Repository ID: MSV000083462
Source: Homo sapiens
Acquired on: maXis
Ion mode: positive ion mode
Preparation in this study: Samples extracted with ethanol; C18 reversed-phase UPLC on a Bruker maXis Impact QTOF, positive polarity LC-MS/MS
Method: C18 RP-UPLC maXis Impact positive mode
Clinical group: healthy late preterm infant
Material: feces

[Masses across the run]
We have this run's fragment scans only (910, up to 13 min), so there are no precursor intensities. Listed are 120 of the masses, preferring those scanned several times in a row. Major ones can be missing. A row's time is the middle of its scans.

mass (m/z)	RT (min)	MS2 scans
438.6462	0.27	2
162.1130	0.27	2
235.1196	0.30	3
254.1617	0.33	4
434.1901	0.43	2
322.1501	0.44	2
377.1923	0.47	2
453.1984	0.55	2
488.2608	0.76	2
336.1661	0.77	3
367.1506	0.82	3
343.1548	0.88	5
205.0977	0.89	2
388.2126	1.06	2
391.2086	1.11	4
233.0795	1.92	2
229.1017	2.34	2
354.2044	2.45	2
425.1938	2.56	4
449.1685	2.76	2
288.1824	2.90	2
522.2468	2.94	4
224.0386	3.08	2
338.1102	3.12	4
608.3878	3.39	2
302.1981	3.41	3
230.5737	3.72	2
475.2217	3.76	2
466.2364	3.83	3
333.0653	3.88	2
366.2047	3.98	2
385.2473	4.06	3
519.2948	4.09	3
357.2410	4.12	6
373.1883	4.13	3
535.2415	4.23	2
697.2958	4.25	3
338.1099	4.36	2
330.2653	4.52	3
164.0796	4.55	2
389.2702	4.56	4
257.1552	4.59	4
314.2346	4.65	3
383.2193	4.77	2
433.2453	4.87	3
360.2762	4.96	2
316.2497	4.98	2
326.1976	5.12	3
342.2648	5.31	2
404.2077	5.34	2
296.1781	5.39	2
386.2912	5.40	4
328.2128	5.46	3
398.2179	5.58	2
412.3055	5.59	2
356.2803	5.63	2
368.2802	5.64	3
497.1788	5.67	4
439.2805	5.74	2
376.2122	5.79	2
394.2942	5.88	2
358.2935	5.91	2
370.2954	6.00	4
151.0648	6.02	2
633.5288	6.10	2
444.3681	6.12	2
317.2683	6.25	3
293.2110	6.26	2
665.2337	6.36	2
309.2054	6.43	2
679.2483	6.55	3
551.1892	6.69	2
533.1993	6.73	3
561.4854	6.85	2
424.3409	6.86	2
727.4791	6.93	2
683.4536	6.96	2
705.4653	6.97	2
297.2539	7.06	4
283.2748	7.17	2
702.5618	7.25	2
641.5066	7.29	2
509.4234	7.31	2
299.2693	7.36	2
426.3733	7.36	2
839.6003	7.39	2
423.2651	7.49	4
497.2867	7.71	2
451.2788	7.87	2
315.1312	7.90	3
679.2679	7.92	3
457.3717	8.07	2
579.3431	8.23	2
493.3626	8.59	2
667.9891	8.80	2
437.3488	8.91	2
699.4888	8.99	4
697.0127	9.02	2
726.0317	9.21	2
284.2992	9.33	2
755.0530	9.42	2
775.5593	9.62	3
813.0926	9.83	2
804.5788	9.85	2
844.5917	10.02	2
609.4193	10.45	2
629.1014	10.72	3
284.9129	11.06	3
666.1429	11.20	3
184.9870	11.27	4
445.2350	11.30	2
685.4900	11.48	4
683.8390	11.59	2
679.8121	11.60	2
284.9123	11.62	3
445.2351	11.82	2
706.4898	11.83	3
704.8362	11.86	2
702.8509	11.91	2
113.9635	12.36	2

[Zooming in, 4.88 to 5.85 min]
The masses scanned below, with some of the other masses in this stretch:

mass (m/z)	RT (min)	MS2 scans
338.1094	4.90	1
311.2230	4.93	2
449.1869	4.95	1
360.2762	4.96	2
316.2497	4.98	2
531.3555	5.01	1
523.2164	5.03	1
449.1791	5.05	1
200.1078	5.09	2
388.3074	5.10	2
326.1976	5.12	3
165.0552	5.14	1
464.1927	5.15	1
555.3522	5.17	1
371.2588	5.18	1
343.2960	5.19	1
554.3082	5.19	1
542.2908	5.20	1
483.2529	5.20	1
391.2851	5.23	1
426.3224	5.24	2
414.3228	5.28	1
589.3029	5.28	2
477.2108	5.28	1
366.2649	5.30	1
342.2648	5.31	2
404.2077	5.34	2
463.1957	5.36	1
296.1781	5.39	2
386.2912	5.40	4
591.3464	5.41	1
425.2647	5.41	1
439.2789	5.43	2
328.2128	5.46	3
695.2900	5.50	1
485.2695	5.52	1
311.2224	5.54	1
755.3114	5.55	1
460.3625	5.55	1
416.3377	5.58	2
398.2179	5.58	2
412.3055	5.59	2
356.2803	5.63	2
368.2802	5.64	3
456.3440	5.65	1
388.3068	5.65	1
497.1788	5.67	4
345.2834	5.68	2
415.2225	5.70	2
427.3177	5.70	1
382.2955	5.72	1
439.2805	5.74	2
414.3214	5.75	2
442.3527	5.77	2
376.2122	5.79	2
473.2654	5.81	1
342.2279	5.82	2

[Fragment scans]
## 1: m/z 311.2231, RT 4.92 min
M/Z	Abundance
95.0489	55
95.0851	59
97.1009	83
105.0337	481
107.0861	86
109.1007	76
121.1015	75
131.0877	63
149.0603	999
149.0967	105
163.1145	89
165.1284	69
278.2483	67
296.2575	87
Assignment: Assigned ions: 149.0967 C10H13O+, 149.0603 C9H9O2+, 107.0861 C8H11+, 105.0337 C7H5O+. Best ion formula, uncertain: C18H31O4+. (p = 0.72)

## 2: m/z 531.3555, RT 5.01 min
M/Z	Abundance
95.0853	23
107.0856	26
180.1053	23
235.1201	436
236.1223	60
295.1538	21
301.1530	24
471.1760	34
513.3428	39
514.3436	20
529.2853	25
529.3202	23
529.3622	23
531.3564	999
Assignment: Small ions: 107.0856 C8H11+, 95.0853 C7H11+.

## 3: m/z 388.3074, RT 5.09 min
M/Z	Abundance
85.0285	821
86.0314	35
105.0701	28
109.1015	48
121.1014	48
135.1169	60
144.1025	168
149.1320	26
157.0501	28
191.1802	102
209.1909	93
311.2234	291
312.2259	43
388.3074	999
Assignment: Level 3: CAR 14:0;O | C21H41NO5 | [M+H]+.

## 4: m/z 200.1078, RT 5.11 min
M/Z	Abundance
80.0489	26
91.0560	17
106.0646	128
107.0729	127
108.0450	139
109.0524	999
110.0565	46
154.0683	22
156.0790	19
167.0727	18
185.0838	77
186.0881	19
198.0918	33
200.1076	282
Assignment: Peaks explained: 108.0450 C6H6NO+, 106.0646 C7H8N+. [M+H]+ of C13H13NO; a weak lead is 3-(4-methylanilino)phenol, Cc1ccc(Nc2cccc(O)c2)cc1 or something close to it. (p = 0.50) Class: Benzene and substituted derivatives.

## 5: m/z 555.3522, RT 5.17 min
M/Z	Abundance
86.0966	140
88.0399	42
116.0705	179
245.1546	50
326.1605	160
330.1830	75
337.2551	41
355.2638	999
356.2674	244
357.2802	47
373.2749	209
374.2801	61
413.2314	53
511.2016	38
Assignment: Small ions: 116.0705 C5H10NO2+, 86.0966 C5H12N+.

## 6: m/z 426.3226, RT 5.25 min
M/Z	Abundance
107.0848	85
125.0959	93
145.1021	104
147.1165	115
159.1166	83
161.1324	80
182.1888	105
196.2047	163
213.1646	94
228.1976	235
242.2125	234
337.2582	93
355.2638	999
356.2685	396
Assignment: Assigned product ions: 355.2638 C24H35O2+, 242.2125 C14H28NO2+, 228.1976 C13H26NO2+, 213.1646 C16H21+, 147.1165 C11H15+, 145.1021 C11H13+. Composition C24H44NO5+; not identified further. (p = 1.00) Class: Steroids and steroid derivatives.

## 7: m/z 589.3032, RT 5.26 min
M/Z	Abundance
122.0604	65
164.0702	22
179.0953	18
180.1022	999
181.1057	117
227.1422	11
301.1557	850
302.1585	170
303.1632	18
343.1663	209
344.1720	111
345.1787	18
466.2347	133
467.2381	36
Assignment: Assigned ions: 343.1663 C19H23N2O4+, 301.1557 C17H21N2O3+, 180.1022 C10H14NO2+, 122.0604 C7H8NO+. Ion C33H41N4O6+, likely [M+H]+ of C33H40N4O6; structure open. (p = 0.97). Class: Tetrapyrroles and derivatives.
Chance of each structure for C33H40N4O6 [M+H]+:
0.40 C=CC1=C(C)C(Cc2[nH]c(Cc3[nH]c(CC4NC(=O)C(C)=C4C=C)c(C)c3CCC(=O)O)c(CCC(=O)O)c2C)NC1=O
0.03 C=CC1=C(C)C(Cc2[nH]c(Cc3[nH]c(CC4NC(=O)C(C=C)=C4C)c(C)c3CCC(=O)O)c(CCC(=O)O)c2C)NC1=O (in silico)
0.57 none of these

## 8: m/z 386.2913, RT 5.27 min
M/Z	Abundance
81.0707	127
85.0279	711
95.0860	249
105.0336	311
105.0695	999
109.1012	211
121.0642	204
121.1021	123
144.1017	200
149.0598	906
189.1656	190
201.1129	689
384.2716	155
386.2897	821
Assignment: Assigned ions: 201.1129 C10H17O4+, 149.0598 C9H9O2+, 105.0695 C8H9+, 85.0279 C4H5O2+. acylcarnitine; CAR 14:1;O; C21H39NO5; [M+H]+. The places of the oxygens and of any double bond are not determined.

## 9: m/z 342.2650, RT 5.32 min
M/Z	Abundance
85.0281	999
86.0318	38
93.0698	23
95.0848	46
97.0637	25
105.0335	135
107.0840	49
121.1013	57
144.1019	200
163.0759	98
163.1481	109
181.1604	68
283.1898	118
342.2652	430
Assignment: Assigned ions: 144.1019 C7H14NO2+, 105.0335 C7H5O+, 85.0281 C4H5O2+. Fragments are those of a acylcarnitine. Mass fits CAR 12:1, C19H35NO4, as [M+H]+. Double-bond position and branching are not determined.

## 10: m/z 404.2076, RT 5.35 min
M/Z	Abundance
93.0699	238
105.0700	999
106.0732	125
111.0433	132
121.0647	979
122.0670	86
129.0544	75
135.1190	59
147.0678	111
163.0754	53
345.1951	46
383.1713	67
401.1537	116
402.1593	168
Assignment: Assigned product ions: 121.0647 C8H9O+, 105.0700 C8H9+, 93.0699 C7H9+. Ion C22H30NO6+, likely [M+NH4]+ of C22H26O6; structure open. (p = 0.93).
Chance of each structure for C22H26O6 [M+NH4]+:
0.47 Cc1ccc(C2OC3COC(c4ccc(C)cc4)OC3C(C(O)CO)O2)cc1
0.09 Cc1ccc(C2OCC(C(O)C(O)C3COC(c4ccc(C)cc4)O3)O2)cc1
0.04 Cc1ccccc1C1OC2COC(c3ccccc3C)OC2C(C(O)CO)O1
0.03 Cc1ccc(C2OCC(C3OC(c4ccc(C)cc4)OC3C(O)CO)O2)cc1
0.37 none of these

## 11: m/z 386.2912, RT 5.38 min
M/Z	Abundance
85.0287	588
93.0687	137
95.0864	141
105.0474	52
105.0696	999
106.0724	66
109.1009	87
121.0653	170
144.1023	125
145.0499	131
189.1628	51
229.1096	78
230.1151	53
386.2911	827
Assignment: Fragments: 121.0653 C8H9O+, 105.0696 C8H9+, 85.0287 C4H5O2+. Fragments are those of a acylcarnitine. Mass fits CAR 14:1;O, C21H39NO5, as [M+H]+.

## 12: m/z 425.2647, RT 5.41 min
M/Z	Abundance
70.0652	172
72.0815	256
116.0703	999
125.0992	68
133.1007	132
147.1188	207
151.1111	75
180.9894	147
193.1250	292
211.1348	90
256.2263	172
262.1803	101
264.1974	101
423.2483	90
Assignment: Small ions: 116.0703 C5H10NO2+, 72.0815 C4H10N+, 70.0652 C4H8N+. Commonly read as 70.0652 (proline immonium), though other structures fit.

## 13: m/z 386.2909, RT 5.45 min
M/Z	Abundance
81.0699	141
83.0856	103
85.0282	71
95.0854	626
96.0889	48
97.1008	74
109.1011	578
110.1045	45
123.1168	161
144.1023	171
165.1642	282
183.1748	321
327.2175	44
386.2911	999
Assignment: Fragments: 183.1748 C12H23O+, 109.1011 C8H13+, 95.0854 C7H11+. Ion C21H40NO5+, likely [M+H]+ of C21H39NO5; structure open. (p = 0.85)

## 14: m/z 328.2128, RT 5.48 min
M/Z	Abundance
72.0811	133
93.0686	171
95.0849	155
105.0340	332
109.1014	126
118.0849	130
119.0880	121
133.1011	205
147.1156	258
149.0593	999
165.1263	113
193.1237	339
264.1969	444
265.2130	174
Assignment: Peaks explained: 264.1969 C16H26NO2+, 193.1237 C12H17O2+, 149.0593 C9H9O2+, 133.1011 C10H13+, 105.0340 C7H5O+, 95.0849 C7H11+. Composition C17H30NO5+; not identified further. (p = 0.93)

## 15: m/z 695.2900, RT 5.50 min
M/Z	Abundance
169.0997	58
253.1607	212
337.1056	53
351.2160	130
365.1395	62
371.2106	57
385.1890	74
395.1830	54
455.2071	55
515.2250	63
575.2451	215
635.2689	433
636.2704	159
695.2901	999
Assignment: Losses from the precursor: C2H4O2 to 635.2689, C6H12O6 to 515.2250. Fragments: 515.2250 C26H36NaO9+, 395.1830 C22H28NaO5+, 385.1890 C19H29O8+, 253.1607 C18H21O+. Best ion formula, uncertain: C32H48NaO15+. (p = 0.58)

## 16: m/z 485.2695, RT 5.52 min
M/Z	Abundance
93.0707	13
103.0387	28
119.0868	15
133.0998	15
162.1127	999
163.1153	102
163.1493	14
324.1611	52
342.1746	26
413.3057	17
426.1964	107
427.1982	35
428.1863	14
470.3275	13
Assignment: Losses from the precursor: C3H9N to 426.1964. Tentative formulas, best first: C24H41N2O6S+, score 0.10.

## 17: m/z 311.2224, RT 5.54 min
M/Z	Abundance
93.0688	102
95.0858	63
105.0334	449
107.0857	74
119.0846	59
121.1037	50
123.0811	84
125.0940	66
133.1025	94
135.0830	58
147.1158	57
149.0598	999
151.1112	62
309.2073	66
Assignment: Fragments: 149.0598 C9H9O2+, 133.1025 C10H13+, 105.0334 C7H5O+, 93.0688 C7H9+. Ion C18H31O4+, likely [M+H]+ of C18H30O4; structure open. (p = 0.71)

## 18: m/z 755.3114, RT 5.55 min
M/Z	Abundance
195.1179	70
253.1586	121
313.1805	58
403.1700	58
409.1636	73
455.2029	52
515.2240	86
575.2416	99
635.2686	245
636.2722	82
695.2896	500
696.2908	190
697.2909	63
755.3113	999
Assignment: Losses from the precursor: C2H4O2 to 695.2896. Assigned product ions: 515.2240 C26H36NaO9+, 455.2029 C24H32NaO7+, 313.1805 C20H25O3+, 195.1179 C15H15+. Best ion formula, uncertain: C34H52NaO17+. (p = 0.67)

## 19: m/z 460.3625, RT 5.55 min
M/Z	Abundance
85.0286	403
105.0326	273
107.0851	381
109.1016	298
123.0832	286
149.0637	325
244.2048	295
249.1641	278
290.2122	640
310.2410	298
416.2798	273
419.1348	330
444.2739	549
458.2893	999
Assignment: Small ions: 109.1016 C8H13+, 85.0286 C4H5O2+.

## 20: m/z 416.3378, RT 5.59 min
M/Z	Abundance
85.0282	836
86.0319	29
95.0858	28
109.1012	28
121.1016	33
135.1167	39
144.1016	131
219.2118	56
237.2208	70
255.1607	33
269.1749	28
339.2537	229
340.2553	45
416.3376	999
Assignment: Fragments: 339.2537 C20H35O4+, 237.2208 C16H29O+, 219.2118 C16H27+, 144.1016 C7H14NO2+, 135.1167 C10H15+, 85.0282 C4H5O2+. Fragments are those of a acylcarnitine. Mass fits CAR 16:0;O, C23H45NO5, as [M+H]+.

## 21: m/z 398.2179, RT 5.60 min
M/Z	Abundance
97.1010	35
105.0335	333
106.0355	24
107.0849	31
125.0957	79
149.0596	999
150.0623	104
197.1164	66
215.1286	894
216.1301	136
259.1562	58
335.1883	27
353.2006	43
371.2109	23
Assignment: Assigned ions: 215.1286 C11H19O4+, 149.0596 C9H9O2+, 125.0957 C8H13O+, 105.0335 C7H5O+. Ion C20H32NO7+, likely [M+NH4]+ of C20H28O7; structure open. (p = 0.99). Class: Benzene and substituted derivatives.
Chance of each structure for C20H28O7 [M+NH4]+:
0.14 O=C(O)CCCCCCCC(=O)OCCOCCOC(=O)c1ccccc1 (in silico)
0.86 none of these

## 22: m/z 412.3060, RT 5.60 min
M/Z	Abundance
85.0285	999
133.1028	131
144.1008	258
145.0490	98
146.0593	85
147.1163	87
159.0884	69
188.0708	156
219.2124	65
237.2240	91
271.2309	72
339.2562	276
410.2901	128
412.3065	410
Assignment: Assigned product ions: 188.0708 C11H10NO2+, 147.1163 C11H15+, 145.0490 C6H9O4+, 85.0285 C4H5O2+. Lipid: CAR 16:2;O (C23H41NO5, [M+H]+).

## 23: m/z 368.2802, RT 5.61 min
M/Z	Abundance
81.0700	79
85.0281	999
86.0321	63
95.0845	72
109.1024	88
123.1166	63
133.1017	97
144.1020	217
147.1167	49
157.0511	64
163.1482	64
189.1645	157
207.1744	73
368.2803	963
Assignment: Fragment formulas: 189.1645 C14H21+, 144.1020 C7H14NO2+, 133.1017 C10H13+, 85.0281 C4H5O2+. Level 3: CAR 14:2 | C21H37NO4 | [M+H]+.

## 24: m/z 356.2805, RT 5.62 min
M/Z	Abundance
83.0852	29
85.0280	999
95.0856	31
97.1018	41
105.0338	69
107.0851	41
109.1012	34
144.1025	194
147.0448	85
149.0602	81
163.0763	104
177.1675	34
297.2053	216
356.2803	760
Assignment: Assigned ions: 297.2053 C17H29O4+, 163.0763 C10H11O2+, 144.1025 C7H14NO2+, 85.0280 C4H5O2+. Lipid: CAR 13:1 (C20H37NO4, [M+H]+).

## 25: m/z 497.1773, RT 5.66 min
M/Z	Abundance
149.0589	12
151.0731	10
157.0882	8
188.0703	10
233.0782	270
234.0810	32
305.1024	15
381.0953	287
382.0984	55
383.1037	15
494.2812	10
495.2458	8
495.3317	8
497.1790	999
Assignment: Fragments: 381.0953 C19H18NaO7+, 233.0782 C11H14NaO4+, 149.0589 C9H9O2+. Ion C25H30NaO9+, likely [M+Na]+ of C25H30O9; structure open. (p = 0.91)

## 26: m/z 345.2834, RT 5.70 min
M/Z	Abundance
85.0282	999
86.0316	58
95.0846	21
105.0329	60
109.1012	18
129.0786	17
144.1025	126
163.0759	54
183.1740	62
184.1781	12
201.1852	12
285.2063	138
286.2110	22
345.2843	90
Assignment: Best ion formula, uncertain: C19H38NO4+. The selected precursor is its M+1 isotope peak. (p = 0.55)

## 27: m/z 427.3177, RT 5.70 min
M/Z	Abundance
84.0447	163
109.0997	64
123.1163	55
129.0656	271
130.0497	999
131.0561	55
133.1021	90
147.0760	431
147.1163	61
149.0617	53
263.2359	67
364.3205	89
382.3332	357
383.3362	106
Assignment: Fragments: 263.2359 C18H31O+, 147.0760 C5H11N2O3+, 133.1021 C10H13+, 130.0497 C5H8NO3+, 129.0656 C5H9N2O2+, 84.0447 C4H6NO+. Ion C23H43N2O5+, likely [M+H]+ of C23H42N2O5; structure open. (p = 0.89)

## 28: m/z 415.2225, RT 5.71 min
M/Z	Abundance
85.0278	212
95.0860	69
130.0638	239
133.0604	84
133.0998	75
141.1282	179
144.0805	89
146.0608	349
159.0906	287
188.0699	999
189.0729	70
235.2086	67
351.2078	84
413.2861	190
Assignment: Peaks explained: 188.0699 C11H10NO2+, 146.0608 C9H8NO+. Ion C23H31N2O5+, likely [M+H]+ of C23H30N2O5; structure open. (p = 0.93) Class: Carboxylic acids and derivatives.

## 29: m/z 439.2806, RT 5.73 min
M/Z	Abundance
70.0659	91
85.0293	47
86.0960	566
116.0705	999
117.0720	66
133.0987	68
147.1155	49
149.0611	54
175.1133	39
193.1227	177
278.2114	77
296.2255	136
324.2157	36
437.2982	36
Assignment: Assigned product ions: 278.2114 C17H28NO2+, 193.1227 C12H17O2+, 149.0611 C9H9O2+, 116.0705 C5H10NO2+, 86.0960 C5H12N+, 70.0659 C4H8N+. Best ion formula, uncertain: C23H39N2O6+. (p = 0.86).
Chance of each structure for C23H38N2O6 [M+H]+:
0.17 CCC(C)C(NC(=O)CC1CCC(=O)C1CCCCCO)C(=O)N1CCCC1C(=O)O (in silico)
0.83 none of these

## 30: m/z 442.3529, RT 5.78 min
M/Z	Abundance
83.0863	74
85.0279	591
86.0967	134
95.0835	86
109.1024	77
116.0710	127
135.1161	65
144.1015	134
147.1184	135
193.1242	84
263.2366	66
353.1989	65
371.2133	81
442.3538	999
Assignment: Fragment formulas: 144.1015 C7H14NO2+, 86.0967 C5H12N+, 85.0279 C4H5O2+. [M+H]+ of CAR 18:1;O, C25H47NO5 (rule-based lipid annotation).

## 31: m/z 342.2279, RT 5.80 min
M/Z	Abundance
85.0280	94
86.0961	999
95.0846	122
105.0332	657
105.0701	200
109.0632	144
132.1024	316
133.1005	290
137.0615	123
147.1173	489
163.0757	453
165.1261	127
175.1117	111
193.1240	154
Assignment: Peaks explained: 105.0332 C7H5O+, 86.0961 C5H12N+. Best ion formula, uncertain: C18H32NO5+. (p = 0.54)

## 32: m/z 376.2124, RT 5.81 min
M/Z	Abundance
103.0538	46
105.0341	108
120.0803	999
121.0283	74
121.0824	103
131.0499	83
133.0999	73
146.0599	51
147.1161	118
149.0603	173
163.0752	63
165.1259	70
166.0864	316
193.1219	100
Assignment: Fragments: 166.0864 C9H12NO2+, 149.0603 C9H9O2+, 147.1161 C11H15+, 120.0803 C8H10N+. Ion C21H30NO5+, likely [M+H]+ of C21H29NO5; structure open. (p = 0.94) Class: Carboxylic acids and derivatives.

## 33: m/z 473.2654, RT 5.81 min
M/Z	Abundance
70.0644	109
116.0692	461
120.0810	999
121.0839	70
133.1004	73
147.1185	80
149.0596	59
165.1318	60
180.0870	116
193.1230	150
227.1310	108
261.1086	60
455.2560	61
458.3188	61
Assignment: Ion C26H37N2O6+, likely [M+H]+ of C26H36N2O6; structure open. This scan alone may not settle the call. (p = 0.77)

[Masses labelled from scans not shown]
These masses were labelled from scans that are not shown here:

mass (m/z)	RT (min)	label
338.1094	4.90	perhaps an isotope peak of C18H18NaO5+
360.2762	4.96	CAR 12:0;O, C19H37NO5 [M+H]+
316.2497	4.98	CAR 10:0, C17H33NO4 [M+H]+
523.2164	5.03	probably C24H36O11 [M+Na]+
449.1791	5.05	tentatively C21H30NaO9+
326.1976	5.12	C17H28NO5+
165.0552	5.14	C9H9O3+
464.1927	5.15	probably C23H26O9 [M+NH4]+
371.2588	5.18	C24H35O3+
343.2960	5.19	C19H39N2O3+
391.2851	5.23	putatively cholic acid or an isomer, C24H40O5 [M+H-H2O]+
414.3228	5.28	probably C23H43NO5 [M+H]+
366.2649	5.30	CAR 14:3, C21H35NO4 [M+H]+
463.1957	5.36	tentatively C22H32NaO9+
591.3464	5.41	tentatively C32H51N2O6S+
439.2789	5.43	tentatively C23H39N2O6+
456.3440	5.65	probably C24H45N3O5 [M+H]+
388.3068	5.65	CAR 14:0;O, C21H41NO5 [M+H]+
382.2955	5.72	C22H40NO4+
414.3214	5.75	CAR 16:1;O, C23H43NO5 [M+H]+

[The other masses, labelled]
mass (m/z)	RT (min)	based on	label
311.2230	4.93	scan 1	tentatively C18H31O4+
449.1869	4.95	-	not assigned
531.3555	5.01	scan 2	not assigned
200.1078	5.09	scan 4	tentatively 3-(4-methylanilino)phenol or an isomer, C13H13NO [M+H]+
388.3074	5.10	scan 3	CAR 14:0;O, C21H41NO5 [M+H]+
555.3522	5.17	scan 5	not assigned
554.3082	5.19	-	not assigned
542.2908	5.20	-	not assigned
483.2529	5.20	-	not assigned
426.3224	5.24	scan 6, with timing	probably [M+NH4]+ of the molecule that gives 391.2851 (putatively cholic acid or an isomer)
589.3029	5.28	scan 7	probably C33H40N4O6 [M+H]+
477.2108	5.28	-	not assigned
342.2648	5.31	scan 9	CAR 12:1, C19H35NO4 [M+H]+
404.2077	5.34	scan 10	probably C22H26O6 [M+NH4]+
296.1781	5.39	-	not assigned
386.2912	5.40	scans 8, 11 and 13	CAR 14:1;O, C21H39NO5 [M+H]+
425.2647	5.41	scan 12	not assigned
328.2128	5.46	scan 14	C17H30NO5+
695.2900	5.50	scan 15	tentatively C32H48NaO15+
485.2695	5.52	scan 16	not assigned
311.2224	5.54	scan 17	probably C18H30O4 [M+H]+
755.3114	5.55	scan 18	tentatively C34H52NaO17+
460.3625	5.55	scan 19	not assigned
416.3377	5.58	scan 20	CAR 16:0;O, C23H45NO5 [M+H]+
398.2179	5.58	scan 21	probably C20H28O7 [M+NH4]+
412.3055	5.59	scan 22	CAR 16:2;O, C23H41NO5 [M+H]+
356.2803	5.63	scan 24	CAR 13:1, C20H37NO4 [M+H]+
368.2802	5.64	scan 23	CAR 14:2, C21H37NO4 [M+H]+
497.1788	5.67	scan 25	probably C25H30O9 [M+Na]+
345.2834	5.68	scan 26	perhaps an isotope peak of C19H38NO4+
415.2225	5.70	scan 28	probably C23H30N2O5 [M+H]+
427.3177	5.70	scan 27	probably C23H42N2O5 [M+H]+
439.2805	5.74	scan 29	tentatively C23H39N2O6+
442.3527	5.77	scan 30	CAR 18:1;O, C25H47NO5 [M+H]+
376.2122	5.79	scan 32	probably C21H29NO5 [M+H]+
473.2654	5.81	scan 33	probably C26H36N2O6 [M+H]+
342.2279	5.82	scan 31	tentatively C18H32NO5+

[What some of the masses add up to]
- At 5.23 min, 2 masses probably come from one molecule, putatively cholic acid or an isomer (C24H40O5): 391.2851 [M+H-H2O]+ and 426.3224 [M+NH4]+.